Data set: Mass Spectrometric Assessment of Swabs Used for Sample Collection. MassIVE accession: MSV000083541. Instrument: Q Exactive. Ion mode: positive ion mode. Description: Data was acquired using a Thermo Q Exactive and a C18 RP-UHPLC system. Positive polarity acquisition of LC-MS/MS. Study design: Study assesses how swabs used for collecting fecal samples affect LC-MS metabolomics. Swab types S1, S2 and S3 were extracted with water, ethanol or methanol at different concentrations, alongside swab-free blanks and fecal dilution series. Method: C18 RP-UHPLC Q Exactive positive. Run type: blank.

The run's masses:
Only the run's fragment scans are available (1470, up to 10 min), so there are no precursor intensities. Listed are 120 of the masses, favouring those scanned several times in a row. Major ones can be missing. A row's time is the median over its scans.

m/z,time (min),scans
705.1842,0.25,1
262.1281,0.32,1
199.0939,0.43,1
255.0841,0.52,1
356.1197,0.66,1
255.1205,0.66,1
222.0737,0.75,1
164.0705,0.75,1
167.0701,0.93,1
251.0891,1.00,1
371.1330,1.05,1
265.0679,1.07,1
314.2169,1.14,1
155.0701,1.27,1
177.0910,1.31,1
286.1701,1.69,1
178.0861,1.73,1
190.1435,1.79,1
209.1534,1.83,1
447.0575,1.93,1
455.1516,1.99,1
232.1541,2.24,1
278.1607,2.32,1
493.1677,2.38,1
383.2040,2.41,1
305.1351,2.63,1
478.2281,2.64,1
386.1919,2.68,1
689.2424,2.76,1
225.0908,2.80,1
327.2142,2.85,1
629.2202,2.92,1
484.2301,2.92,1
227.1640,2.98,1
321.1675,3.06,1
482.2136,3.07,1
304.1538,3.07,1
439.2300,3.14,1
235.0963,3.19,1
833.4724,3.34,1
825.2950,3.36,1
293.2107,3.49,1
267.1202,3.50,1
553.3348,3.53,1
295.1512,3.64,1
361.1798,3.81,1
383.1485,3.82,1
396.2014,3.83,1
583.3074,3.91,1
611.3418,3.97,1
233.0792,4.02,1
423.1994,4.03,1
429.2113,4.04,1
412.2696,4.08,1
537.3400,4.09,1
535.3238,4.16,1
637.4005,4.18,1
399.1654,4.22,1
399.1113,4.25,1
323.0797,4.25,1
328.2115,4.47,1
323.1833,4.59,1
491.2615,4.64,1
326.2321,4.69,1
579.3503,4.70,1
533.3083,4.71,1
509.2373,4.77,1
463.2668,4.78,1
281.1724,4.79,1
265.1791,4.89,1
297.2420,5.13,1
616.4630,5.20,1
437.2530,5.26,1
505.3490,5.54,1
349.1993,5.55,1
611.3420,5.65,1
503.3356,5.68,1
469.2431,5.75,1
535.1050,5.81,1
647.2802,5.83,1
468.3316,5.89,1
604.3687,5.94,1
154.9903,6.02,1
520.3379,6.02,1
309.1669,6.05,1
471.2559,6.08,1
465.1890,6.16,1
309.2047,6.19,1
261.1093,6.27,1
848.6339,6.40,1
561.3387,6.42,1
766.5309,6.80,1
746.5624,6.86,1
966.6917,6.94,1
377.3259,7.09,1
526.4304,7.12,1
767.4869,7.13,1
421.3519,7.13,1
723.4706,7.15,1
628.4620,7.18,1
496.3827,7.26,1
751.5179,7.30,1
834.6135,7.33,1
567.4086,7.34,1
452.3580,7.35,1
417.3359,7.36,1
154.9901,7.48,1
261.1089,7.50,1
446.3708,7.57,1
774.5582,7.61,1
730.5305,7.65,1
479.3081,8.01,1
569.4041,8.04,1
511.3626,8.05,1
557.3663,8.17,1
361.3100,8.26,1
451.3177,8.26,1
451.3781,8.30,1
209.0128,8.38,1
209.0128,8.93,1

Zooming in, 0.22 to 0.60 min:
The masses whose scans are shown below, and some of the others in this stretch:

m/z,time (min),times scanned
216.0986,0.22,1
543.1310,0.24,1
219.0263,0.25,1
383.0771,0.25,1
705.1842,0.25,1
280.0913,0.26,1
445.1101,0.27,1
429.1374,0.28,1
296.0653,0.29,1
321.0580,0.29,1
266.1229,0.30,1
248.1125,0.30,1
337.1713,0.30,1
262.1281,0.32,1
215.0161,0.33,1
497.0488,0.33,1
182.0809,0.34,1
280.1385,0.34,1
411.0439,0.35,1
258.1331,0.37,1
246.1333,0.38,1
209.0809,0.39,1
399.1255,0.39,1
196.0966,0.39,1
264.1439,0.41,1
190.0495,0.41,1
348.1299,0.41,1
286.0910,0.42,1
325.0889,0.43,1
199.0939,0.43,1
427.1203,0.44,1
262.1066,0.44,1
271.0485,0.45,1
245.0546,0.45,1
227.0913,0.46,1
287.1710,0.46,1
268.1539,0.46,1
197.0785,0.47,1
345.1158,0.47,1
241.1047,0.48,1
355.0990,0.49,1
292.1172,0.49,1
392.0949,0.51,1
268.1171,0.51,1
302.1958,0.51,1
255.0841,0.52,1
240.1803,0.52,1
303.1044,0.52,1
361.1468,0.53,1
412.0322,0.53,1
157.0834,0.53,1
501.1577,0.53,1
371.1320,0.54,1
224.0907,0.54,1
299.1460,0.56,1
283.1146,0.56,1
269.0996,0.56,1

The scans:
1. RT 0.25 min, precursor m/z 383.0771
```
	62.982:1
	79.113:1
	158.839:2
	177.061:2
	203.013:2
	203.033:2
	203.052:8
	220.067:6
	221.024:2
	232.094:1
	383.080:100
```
Losses from the precursor: C6H10O5 to 221.024, C6H12O6 to 203.013. No formula scored well. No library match.

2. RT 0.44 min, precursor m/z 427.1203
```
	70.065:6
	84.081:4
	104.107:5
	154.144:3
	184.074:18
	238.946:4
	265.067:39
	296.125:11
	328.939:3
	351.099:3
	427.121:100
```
Losses from the precursor: C6H10O5 to 265.067. Fragments with one fitting formula: 104.107 C5H14NO+, 84.081 C5H10N+, 70.065 C4H8N+. No formula scored well. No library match.

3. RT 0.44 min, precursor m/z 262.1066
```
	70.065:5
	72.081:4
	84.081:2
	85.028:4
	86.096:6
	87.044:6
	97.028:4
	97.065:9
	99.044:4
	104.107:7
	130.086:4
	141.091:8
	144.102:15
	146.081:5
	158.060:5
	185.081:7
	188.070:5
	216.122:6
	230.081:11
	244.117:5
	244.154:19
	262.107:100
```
Losses from the precursor: CH4O to 230.081. Best ion formula, uncertain: C14H16NO4+.

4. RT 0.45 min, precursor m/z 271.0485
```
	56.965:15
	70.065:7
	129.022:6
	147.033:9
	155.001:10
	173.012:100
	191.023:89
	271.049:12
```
Likely metal adduct ion.

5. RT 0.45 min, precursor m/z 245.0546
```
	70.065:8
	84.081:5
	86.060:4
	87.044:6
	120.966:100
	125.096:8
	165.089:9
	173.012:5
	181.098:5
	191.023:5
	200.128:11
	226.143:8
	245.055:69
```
Fragments with one fitting formula: 87.044 C4H7O2+, 70.065 C4H8N+. No formula scored well. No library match.

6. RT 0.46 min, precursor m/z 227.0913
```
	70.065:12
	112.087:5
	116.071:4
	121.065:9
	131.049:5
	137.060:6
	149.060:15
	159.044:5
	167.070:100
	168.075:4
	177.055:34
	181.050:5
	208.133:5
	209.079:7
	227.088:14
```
Losses from the precursor: C2H4O2 to 167.070. Fragments with one fitting formula: 121.065 C8H9O+, 70.065 C4H8N+. No formula scored well. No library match.

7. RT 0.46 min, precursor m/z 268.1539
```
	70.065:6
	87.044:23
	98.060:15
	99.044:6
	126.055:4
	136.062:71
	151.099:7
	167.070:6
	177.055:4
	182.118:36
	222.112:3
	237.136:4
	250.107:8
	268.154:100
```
Best ion formula, uncertain: C14H22NO4+.

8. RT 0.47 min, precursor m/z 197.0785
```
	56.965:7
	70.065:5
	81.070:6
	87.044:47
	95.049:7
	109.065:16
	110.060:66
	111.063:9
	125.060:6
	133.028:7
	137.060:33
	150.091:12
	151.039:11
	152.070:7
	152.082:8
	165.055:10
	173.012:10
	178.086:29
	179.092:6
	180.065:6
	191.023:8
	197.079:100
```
Best ion formula, uncertain: C8H14NaO4+. This spectrum alone may not be enough to confirm it.

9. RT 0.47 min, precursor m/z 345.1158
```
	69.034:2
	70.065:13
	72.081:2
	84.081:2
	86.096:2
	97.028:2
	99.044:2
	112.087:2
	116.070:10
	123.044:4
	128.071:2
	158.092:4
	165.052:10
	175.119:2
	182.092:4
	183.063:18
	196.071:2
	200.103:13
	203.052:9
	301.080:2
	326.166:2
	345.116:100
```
Losses from the precursor: C6H10O5 to 183.063, C6H12O6 to 165.052. Fragments with one fitting formula: 158.092 C6H12N3O2+, 123.044 C7H7O2+, 116.070 C5H10NO2+, 84.081 C5H10N+, 70.065 C4H8N+. No formula scored well. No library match.

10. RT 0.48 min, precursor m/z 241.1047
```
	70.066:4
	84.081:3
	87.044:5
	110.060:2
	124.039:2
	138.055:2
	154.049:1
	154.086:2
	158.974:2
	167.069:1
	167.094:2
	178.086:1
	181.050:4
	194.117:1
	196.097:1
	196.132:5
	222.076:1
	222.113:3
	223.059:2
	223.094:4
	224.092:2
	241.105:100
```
Losses from the precursor: H2O to 223.094. Fragments with one fitting formula: 110.060 C6H8NO+, 87.044 C4H7O2+, 84.081 C5H10N+, 70.066 C4H8N+. No formula scored well. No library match.

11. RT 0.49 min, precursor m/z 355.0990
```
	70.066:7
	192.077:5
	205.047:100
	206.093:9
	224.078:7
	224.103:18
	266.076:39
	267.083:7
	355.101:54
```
Ion C14H20NaO9+, likely [M+Na]+ of C14H20O9; structure open. Likely class: Organooxygen compounds. A better scan would help confirm this.
Structure candidates for C14H20O9 [M+Na]+, most likely first: Koaburaside, COc1cc(OC2OC(CO)C(O)C(O)C2O)cc(OC)c1O, p=0.09; Leonuriside A, COc1cc(O)cc(OC)c1OC1OC(CO)C(O)C(O)C1O, p=0.05; none of these, p=0.86

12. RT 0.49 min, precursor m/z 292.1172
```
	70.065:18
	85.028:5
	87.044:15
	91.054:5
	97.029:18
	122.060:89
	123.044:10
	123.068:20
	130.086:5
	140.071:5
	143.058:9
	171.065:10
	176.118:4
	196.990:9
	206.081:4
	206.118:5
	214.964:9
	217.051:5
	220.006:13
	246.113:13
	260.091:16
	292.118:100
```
Losses from the precursor: CH4O to 260.091, CH2O2 to 246.113. Composition C15H18NO5+; not identified further. A better scan would help confirm this.

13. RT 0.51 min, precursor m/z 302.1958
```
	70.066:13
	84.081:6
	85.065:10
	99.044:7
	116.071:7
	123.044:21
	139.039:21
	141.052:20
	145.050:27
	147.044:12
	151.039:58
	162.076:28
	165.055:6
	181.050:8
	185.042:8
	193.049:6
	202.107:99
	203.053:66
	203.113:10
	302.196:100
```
Best ion formula, uncertain: C15H28NO5+.
Structure candidates for C15H27NO5 [M+H]+, most likely first: CC1(C)CC(O)CC(C)(C)N1CCOC(=O)CCC(=O)O, p=0.22; CC1(C)CC(O)CC(C)(C)N1CCOC(=O)CCOC=O, p=0.08; none of these, p=0.70

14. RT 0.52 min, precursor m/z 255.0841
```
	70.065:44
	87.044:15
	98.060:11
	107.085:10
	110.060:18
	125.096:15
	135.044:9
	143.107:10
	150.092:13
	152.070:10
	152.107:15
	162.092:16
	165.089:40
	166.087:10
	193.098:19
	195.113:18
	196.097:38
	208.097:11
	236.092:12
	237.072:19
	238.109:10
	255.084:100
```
Fragments with one fitting formula: 150.092 C9H12NO+, 125.096 C8H13O+, 110.060 C6H8NO+, 87.044 C4H7O2+, 70.065 C4H8N+. No formula scored well. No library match.

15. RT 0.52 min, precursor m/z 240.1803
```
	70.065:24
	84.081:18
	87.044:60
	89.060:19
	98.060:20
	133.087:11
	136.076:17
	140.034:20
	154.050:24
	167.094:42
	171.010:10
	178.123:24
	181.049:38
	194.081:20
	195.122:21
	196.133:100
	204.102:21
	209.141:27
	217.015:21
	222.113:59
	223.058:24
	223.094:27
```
Losses from the precursor: C2H7N to 195.122. No formula scored well. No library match.

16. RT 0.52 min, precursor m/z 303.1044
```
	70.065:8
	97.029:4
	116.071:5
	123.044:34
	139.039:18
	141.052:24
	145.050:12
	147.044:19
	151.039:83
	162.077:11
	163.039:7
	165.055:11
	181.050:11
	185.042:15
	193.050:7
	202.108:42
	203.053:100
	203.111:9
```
Losses from the precursor: C6H10O5 to 141.052. Fragments with one fitting formula: 145.050 C6H9O4+, 139.039 C7H7O3+, 123.044 C7H7O2+, 70.065 C4H8N+. No formula scored well. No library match.

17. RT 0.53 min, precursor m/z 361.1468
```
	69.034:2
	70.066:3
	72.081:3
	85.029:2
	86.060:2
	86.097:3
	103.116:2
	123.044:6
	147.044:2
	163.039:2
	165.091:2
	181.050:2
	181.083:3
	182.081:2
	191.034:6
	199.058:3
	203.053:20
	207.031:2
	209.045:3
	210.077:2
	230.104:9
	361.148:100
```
Losses from the precursor: C6H12O6 to 181.083. Fragments with one fitting formula: 123.044 C7H7O2+, 86.097 C5H12N+, 85.029 C4H5O2+, 72.081 C4H10N+, 70.066 C4H8N+. No formula scored well. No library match.

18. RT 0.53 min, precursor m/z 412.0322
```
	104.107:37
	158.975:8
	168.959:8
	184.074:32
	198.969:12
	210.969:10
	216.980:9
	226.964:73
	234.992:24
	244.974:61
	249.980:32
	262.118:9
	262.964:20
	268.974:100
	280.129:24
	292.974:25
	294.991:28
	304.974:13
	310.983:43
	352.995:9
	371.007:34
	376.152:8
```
Likely inorganic or metal-containing ion.

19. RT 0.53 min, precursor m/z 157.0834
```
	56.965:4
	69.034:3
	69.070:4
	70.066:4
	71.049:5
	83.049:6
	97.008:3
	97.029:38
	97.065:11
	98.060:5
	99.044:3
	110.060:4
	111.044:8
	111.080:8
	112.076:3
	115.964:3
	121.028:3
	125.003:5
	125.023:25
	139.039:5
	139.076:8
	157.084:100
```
Fragments with one fitting formula: 111.044 C6H7O2+, 110.060 C6H8NO+, 98.060 C5H8NO+, 97.029 C5H5O2+, 83.049 C5H7O+. No formula scored well. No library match.

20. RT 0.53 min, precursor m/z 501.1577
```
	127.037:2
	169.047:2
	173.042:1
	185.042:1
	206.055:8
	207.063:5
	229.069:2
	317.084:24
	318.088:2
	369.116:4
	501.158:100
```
Losses from the precursor: C5H8O4 to 369.116. Tentatively COc1cc(OC)c(OC2OC(COC3OCC(O)(CO)C3O)C(O)C(O)C2O)c(OC)c1 or a related isomer (C20H30O13, [M+Na]+). Likely class: Organooxygen compounds.

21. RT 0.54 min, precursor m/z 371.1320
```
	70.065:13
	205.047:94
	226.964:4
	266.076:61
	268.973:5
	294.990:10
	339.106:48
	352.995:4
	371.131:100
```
Losses from the precursor: CH4O to 339.106. Fragments with one fitting formula: 70.065 C4H8N+. No formula scored well. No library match.

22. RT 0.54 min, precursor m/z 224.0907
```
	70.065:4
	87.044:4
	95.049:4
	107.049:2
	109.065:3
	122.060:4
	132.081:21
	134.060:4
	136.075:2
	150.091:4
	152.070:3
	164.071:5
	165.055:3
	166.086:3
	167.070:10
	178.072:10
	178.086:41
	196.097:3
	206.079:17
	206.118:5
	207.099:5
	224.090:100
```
Losses from the precursor: CH2O2 to 178.086, C2H4O2 to 164.071, C2H2O3 to 150.091, C5H7NO3 to 95.049. Ion C11H14NO4+, likely [M+H]+ of C11H13NO4; structure open.
Structure candidates for C11H13NO4 [M+H]+, most likely first: 2-[[carboxy(phenyl)methyl]amino]propanoic acid, CC(NC(C(=O)O)c1ccccc1)C(=O)O, p=0.13; none of these, p=0.87

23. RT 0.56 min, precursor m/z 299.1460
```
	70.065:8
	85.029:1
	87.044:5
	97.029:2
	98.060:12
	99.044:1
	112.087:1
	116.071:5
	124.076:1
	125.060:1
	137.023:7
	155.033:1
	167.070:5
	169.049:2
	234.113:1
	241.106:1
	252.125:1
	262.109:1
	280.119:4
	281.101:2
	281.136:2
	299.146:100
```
Losses from the precursor: H2O to 281.136. Fragments with one fitting formula: 116.071 C5H10NO2+, 98.060 C5H8NO+, 97.029 C5H5O2+, 87.044 C4H7O2+, 70.065 C4H8N+. No formula scored well. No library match.

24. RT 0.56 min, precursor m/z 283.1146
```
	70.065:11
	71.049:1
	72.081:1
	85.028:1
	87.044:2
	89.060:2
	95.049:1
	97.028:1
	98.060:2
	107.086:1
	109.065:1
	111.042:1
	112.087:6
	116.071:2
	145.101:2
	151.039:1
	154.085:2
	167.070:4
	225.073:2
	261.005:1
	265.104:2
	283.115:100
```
Losses from the precursor: H2O to 265.104. Fragments with one fitting formula: 112.087 C5H10N3+, 98.060 C5H8NO+, 89.060 C4H9O2+, 70.065 C4H8N+. Candidate ion formulas, none certain: C10H15N6O4+ 0.89. Top candidate: [M+H]+ of C10H14N6O4. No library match.

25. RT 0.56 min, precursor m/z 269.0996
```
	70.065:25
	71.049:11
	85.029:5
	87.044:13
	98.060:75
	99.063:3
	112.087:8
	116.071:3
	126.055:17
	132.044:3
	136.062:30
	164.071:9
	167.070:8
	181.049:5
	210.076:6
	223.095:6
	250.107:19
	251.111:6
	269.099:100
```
Fragments with one fitting formula: 136.062 C5H6N5+, 126.055 C6H8NO2+, 98.060 C5H8NO+, 87.044 C4H7O2+, 70.065 C4H8N+. No formula scored well. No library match.

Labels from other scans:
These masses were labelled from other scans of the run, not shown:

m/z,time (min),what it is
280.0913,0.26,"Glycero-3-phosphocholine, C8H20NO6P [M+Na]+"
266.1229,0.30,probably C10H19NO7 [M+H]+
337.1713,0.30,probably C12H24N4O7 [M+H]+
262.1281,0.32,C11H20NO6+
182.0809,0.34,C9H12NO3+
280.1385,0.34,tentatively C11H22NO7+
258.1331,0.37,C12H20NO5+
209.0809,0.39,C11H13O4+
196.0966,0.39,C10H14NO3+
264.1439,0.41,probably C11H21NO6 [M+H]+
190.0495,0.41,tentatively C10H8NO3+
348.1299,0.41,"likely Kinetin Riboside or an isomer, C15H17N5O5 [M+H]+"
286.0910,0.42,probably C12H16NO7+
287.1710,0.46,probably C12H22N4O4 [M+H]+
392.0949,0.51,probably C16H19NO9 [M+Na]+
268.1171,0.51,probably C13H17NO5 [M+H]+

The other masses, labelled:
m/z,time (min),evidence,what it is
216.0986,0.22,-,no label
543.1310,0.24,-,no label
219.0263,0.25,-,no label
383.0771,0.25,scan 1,no label
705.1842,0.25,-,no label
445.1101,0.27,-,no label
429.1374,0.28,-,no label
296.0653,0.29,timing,probably [M+K]+ of the molecule that gives 280.0913 (Glycero-3-phosphocholine)
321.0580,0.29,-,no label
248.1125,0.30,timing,probably [M+H-H2O]+ of the molecule that gives 266.1229 (C10H19NO7)
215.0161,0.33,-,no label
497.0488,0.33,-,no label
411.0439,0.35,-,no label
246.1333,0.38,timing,probably [M+H-H2O]+ of the molecule that gives 264.1439 (C11H21NO6)
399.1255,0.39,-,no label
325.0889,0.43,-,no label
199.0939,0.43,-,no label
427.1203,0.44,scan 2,no label
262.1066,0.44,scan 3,tentatively C14H16NO4+
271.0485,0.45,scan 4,probably a metal adduct ion
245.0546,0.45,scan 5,no label
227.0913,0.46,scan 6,no label
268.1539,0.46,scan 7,tentatively C14H22NO4+
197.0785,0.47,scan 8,tentatively C8H14NaO4+
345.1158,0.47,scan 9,no label
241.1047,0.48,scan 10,no label
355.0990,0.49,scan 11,probably C14H20O9 [M+Na]+
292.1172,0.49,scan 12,probably C15H18NO5+
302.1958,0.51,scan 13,tentatively C15H28NO5+
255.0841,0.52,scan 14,no label
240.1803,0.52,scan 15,no label
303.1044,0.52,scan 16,no label
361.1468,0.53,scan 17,no label
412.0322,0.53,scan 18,probably an inorganic or metal-containing ion
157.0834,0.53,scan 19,no label
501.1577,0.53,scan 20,"tentatively COc1cc(OC)c(OC2OC(COC3OCC(O)(CO)C3O)C(O)C(O)C2O)c(OC)c1 or an isomer, C20H30O13 [M+Na]+"
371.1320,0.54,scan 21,no label
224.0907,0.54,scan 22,probably C11H13NO4 [M+H]+
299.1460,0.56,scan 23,no label
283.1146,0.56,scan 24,no label
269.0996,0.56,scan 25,no label

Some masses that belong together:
- At 0.26 min, 2 masses probably come from one molecule, Glycero-3-phosphocholine (C8H20NO6P): 280.0913 [M+Na]+ and 296.0653 [M+K]+.
- At 0.30 min, 2 masses probably come from one molecule, C10H19NO7: 266.1229 [M+H]+ and 248.1125 [M+H-H2O]+.
- At 0.41 min, 2 masses probably come from one molecule, C11H21NO6: 264.1439 [M+H]+ and 246.1333 [M+H-H2O]+.